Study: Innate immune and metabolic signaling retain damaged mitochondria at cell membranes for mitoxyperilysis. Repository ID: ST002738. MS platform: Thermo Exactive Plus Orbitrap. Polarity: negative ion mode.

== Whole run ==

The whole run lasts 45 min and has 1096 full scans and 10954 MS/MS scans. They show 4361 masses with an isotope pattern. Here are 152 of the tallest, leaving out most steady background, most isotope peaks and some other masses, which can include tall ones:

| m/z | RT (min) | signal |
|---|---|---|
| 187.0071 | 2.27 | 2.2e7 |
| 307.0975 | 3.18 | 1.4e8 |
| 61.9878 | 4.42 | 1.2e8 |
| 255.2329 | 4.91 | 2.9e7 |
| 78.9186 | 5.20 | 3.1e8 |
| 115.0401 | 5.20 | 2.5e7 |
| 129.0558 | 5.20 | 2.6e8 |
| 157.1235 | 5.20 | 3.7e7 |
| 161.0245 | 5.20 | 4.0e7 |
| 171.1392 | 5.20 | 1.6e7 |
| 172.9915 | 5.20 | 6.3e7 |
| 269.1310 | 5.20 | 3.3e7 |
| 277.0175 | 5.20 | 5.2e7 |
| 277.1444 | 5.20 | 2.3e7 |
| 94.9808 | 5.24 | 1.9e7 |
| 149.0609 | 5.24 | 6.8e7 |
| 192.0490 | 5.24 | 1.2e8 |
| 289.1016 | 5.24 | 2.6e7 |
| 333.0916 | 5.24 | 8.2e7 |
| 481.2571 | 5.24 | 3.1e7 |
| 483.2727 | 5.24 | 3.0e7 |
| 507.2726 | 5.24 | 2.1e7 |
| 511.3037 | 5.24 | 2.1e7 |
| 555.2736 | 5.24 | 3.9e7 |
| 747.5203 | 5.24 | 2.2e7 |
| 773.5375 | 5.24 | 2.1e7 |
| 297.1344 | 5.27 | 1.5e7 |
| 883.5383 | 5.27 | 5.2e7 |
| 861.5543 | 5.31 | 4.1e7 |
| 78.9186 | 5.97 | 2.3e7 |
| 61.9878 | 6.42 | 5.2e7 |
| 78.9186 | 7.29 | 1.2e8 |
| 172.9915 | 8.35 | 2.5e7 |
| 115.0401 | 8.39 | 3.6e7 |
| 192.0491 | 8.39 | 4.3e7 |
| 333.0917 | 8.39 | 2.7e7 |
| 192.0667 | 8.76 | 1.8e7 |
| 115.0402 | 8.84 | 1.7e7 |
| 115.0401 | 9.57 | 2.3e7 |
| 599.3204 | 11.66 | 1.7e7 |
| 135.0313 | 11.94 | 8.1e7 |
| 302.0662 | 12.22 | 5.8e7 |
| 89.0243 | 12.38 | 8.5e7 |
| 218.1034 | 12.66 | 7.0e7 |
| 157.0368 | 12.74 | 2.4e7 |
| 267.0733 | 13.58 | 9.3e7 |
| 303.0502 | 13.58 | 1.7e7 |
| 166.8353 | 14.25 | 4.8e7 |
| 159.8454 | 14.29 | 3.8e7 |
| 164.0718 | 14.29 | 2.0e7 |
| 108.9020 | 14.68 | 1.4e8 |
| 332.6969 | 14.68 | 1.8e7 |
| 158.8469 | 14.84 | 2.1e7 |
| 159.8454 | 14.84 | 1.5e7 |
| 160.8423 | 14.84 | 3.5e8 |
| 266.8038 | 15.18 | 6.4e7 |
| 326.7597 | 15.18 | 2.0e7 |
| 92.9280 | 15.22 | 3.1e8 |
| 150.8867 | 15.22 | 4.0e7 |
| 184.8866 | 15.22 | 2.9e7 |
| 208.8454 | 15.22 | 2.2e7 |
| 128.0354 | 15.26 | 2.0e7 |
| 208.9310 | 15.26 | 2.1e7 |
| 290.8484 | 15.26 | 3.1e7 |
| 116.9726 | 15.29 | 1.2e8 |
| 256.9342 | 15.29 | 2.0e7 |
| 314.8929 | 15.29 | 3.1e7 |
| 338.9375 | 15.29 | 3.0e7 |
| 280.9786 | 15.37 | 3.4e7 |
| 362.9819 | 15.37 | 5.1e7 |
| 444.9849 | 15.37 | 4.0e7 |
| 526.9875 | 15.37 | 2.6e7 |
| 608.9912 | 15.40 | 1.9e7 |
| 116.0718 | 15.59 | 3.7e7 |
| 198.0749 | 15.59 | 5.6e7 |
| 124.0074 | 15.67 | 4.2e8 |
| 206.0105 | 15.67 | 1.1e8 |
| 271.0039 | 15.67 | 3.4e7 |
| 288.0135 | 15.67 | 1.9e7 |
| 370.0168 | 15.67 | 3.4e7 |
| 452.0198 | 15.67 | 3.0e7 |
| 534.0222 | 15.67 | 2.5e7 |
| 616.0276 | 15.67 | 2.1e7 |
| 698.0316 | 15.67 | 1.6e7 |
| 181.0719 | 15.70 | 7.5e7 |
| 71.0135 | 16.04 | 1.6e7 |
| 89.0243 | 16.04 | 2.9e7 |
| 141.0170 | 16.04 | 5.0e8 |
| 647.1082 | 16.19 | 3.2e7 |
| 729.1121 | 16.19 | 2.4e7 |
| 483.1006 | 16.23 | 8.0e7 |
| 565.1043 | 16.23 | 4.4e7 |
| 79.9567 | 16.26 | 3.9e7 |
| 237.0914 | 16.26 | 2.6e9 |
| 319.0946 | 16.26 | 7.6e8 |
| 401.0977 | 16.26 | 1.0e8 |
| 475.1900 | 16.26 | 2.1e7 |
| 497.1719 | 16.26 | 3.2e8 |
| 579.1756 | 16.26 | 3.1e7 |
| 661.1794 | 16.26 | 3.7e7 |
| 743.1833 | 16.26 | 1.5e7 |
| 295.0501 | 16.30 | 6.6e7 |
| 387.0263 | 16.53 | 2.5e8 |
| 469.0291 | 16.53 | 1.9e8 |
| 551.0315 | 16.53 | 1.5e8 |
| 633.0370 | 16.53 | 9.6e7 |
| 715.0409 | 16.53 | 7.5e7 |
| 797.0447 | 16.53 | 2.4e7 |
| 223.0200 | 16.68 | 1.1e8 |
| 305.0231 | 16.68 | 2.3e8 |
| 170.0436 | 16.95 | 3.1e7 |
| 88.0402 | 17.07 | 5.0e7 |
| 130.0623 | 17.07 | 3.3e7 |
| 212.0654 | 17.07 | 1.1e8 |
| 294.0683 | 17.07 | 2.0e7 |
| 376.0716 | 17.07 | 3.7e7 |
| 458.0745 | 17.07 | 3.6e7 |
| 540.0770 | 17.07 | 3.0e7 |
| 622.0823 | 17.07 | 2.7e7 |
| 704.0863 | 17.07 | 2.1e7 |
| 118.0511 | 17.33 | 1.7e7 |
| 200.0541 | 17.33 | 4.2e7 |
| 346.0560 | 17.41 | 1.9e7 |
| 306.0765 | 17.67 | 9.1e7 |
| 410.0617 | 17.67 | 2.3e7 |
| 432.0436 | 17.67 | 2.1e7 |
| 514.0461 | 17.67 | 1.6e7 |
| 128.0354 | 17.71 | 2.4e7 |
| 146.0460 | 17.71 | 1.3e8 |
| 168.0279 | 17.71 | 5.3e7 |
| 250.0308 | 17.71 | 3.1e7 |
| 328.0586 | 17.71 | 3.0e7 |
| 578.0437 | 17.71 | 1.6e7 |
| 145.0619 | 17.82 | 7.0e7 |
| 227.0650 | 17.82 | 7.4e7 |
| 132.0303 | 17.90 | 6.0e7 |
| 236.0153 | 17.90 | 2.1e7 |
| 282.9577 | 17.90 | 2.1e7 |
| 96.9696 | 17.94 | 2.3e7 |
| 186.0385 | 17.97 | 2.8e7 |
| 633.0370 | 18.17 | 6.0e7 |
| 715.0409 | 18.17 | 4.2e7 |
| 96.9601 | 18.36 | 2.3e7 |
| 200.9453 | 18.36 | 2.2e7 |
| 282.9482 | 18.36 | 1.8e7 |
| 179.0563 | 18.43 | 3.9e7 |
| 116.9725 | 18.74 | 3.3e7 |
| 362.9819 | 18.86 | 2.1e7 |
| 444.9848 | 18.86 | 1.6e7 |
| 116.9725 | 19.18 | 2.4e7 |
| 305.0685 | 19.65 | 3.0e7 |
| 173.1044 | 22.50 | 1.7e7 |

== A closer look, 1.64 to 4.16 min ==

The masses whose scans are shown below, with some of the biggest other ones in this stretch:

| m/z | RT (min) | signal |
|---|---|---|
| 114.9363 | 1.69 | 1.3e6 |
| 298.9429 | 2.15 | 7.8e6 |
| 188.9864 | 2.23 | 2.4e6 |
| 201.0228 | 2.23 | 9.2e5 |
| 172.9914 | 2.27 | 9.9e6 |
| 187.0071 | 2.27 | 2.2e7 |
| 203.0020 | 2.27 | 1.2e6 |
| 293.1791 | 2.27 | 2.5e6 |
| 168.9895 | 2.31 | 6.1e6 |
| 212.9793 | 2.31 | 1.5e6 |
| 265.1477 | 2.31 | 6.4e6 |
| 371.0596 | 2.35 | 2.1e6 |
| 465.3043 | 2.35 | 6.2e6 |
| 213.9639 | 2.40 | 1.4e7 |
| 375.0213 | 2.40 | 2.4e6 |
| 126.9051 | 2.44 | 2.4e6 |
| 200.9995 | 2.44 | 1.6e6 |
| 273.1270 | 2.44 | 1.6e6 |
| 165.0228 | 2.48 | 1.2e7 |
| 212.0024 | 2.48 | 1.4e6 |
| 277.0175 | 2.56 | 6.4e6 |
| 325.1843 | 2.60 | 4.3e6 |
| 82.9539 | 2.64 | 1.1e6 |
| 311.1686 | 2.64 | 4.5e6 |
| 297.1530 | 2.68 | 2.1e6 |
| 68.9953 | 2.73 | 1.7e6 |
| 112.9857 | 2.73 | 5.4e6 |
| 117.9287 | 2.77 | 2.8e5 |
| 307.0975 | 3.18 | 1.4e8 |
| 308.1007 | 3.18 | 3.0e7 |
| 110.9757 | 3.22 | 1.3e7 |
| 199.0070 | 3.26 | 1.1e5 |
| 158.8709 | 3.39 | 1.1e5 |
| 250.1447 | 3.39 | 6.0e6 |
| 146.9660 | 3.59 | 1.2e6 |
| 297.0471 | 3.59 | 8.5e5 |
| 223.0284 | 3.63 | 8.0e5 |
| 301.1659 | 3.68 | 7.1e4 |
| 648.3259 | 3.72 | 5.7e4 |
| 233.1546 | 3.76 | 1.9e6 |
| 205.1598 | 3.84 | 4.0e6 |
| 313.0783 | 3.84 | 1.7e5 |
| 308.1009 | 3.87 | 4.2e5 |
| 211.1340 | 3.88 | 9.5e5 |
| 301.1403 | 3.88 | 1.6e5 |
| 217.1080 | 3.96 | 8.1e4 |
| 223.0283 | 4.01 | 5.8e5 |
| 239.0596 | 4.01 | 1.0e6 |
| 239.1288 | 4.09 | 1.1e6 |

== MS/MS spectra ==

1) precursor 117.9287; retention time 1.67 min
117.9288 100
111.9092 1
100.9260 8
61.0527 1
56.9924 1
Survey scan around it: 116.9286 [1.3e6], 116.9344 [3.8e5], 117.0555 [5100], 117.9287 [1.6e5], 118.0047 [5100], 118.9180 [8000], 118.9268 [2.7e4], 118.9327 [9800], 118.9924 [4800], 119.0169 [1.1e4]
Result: Likely inorganic or metal-containing ion.

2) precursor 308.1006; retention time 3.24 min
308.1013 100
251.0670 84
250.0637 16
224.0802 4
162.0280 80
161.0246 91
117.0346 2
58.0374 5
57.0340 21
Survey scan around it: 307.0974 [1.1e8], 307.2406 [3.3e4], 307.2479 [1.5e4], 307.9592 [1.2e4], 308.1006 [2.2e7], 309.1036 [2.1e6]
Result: Composition C19H15O4-; not identified further. What was isolated is the M+1 isotope of that ion.

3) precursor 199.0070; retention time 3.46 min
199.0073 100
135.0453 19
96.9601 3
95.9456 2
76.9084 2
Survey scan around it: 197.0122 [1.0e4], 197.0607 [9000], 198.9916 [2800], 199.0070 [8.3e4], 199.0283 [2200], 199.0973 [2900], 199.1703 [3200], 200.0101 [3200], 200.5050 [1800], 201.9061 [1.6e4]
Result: Best ion formula, uncertain: C8H7O4S-.
Peak assignments: 96.9601 HO4S- loss of C8H6; 135.0453 C8H7O2- loss of O2S; 199.0073 precursor
Chance of each structure for C8H8O4S [M-H]-: 4-acetylbenzenesulfonic acid, CC(=O)c1ccc(S(=O)(=O)O)cc1 (0.24); not listed (0.76)

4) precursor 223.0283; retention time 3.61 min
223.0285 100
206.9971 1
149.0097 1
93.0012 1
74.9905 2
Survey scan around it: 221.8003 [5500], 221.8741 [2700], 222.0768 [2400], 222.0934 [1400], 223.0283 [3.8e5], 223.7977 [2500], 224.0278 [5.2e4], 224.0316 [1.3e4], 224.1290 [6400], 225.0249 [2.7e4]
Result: Best ion formula, uncertain: C7H11O6S-. A better scan would help confirm this.
Peak assignments: 74.9905 C2H3OS- loss of C5H8O5; 93.0012 C2H5O2S- loss of C5H6O4; 149.0097 C4H5O6- loss of C3H6S; 206.9971 C6H7O6S- loss of CH4; 223.0285 precursor

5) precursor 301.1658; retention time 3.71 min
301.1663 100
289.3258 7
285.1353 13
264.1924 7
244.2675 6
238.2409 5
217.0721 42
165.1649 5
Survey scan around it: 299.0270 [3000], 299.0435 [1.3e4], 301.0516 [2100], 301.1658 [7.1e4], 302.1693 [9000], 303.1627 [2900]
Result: Best ion formula, uncertain: C15H25O6-.
Peak assignments: 165.1649 C12H21- loss of C3H4O6; 217.0721 C9H13O6- loss of C6H12; 285.1353 C14H21O6- loss of CH4; 301.1663 precursor

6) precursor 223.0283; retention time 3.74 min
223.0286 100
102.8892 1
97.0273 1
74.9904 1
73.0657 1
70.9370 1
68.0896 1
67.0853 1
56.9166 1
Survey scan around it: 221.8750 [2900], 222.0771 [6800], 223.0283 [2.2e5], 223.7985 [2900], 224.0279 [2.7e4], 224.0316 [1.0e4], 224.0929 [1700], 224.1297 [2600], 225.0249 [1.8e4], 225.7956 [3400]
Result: Composition C7H11O6S-; not identified further. A better scan would help confirm this.

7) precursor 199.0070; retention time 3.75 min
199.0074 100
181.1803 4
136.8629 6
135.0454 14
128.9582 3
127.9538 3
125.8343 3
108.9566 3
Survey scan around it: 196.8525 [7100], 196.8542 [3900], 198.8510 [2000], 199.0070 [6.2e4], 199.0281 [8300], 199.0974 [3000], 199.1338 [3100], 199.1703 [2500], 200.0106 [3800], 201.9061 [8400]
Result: Best ion formula, uncertain: C8H7O4S-. A better scan would help confirm this.

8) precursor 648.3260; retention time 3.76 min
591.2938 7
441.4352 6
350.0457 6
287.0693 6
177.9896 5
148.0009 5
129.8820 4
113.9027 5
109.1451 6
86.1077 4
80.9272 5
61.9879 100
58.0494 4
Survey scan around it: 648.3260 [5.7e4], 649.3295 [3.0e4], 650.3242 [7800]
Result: No confident formula. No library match.

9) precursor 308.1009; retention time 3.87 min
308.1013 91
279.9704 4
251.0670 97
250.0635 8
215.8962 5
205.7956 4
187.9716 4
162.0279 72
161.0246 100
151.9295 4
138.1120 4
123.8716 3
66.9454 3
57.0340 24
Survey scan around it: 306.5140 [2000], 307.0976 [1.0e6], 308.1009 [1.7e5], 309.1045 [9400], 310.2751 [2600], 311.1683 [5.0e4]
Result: Composition C19H15O4-; not identified further. What was isolated is the M+1 isotope of that ion.

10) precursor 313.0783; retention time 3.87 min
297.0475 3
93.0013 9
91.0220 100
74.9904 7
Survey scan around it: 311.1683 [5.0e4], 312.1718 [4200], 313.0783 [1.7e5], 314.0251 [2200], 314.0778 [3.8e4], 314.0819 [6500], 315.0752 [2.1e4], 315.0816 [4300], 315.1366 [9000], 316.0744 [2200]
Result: Formula candidates: C11H21O6S2- 0.17. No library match.

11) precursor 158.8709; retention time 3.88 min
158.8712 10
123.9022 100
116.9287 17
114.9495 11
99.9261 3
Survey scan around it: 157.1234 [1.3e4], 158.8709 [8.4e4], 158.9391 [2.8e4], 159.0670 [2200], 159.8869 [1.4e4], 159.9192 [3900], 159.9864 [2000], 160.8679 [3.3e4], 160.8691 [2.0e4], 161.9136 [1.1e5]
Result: Likely inorganic or metal-containing ion.

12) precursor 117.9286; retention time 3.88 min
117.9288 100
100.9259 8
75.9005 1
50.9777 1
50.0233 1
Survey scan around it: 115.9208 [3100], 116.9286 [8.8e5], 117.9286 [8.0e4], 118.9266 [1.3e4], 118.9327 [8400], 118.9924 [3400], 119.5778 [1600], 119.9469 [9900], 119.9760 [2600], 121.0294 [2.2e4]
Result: Likely inorganic or metal-containing ion.

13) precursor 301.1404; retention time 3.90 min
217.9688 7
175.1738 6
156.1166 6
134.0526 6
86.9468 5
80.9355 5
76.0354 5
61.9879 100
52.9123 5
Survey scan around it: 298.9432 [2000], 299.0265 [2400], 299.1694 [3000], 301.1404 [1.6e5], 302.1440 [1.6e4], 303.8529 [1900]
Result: Best ion formula, uncertain: C13H21N2O6-. A better scan would help confirm this.

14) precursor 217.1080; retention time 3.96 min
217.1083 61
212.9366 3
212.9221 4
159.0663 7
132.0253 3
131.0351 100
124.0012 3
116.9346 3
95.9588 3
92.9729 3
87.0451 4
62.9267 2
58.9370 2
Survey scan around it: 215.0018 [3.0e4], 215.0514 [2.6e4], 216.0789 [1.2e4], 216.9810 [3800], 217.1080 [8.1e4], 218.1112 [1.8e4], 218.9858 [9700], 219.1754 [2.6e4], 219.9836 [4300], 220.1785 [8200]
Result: By mass alone: 159.0663 C7H11O4-, 131.0351 C5H7O4-. No confident formula. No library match.

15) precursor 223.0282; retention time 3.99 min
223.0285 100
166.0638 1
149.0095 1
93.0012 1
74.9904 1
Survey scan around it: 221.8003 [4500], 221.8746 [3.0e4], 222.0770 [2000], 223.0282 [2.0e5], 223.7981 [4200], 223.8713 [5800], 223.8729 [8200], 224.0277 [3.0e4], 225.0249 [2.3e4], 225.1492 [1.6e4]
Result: Best ion formula, uncertain: C7H11O6S-. A better scan would help confirm this.
Peak assignments: 74.9904 C2H3OS- loss of C5H8O5; 93.0012 C2H5O2S- loss of C5H6O4; 149.0095 C4H5O6- loss of C3H6S; 223.0285 precursor

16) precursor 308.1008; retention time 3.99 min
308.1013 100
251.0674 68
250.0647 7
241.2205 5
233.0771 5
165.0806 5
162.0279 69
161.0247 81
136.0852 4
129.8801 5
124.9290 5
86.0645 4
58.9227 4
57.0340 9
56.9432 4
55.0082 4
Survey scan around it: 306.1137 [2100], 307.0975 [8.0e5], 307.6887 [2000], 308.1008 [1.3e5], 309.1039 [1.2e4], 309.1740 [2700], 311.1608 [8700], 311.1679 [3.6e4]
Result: Composition C19H15O4-; not identified further. What was isolated is the M+1 isotope of that ion.

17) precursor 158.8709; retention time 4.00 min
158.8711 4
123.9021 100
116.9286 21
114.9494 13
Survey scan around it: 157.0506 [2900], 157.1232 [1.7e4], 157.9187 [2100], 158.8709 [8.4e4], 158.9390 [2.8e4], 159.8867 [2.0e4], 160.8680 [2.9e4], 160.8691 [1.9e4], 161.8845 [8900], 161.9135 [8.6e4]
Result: Likely inorganic or metal-containing ion.

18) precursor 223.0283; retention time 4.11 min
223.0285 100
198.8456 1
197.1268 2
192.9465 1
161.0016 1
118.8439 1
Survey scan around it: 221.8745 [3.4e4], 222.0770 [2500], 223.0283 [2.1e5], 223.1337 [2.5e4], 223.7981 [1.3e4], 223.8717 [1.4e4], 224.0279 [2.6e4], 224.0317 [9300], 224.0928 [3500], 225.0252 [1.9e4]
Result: Best ion formula, uncertain: C7H11O6S-. A better scan would help confirm this.

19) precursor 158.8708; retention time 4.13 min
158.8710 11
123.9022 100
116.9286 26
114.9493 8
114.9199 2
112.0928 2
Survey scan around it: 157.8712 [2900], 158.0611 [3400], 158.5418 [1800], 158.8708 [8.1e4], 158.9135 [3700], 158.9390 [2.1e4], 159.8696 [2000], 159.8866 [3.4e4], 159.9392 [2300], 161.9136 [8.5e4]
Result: Likely inorganic or metal-containing ion.

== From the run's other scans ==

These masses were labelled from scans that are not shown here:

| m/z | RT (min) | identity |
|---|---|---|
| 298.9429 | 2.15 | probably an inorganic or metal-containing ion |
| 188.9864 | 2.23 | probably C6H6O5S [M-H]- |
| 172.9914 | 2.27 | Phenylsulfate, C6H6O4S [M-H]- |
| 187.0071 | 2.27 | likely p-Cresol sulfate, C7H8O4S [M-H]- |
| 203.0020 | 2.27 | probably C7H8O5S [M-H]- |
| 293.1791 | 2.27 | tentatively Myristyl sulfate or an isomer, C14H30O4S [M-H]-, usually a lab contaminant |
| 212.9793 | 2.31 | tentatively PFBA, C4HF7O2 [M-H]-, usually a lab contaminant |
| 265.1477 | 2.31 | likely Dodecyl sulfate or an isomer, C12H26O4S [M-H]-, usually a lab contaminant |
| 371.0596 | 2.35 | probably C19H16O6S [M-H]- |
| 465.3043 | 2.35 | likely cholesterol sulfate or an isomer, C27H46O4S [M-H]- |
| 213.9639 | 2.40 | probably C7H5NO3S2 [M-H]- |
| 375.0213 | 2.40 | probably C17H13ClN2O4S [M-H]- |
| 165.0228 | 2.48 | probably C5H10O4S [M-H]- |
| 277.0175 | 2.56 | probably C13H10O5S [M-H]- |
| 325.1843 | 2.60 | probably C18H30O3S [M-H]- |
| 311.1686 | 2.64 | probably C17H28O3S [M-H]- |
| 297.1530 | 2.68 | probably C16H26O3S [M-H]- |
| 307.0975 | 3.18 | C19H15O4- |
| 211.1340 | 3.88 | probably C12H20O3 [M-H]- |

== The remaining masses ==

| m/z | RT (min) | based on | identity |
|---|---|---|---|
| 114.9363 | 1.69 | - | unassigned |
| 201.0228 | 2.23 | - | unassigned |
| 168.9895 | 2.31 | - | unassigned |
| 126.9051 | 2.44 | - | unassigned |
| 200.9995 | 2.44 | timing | probably [M+Cl]- of the molecule that gives 165.0228 (C5H10O4S) |
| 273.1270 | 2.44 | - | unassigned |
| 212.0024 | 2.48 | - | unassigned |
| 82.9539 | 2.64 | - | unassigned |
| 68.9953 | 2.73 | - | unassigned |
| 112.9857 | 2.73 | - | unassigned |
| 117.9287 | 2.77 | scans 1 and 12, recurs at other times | probably an inorganic or metal-containing ion (perhaps background, or a peak's tail) |
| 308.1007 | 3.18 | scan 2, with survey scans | probably an isotope peak of 307.0975 |
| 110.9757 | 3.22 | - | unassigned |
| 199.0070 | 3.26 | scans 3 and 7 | tentatively C8H7O4S- |
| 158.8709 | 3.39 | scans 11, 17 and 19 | probably an inorganic or metal-containing ion |
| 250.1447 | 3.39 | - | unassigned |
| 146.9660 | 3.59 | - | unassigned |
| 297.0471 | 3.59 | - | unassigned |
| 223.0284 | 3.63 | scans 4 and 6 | tentatively C7H11O6S- |
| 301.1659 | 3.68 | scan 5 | tentatively C15H25O6- |
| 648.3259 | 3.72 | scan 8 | unassigned |
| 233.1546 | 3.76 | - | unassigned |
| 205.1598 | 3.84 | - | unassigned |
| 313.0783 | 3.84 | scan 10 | unassigned |
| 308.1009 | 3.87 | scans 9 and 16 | perhaps an isotope peak of C19H15O4- |
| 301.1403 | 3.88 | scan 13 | tentatively C13H21N2O6- |
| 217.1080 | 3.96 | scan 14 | unassigned |
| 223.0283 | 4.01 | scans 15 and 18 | tentatively C7H11O6S- |
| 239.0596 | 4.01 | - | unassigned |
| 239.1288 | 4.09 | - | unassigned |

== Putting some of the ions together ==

- At 2.48 min, 2 masses probably come from one molecule, C5H10O4S: 165.0228 [M-H]- and 200.9995 [M+Cl]-.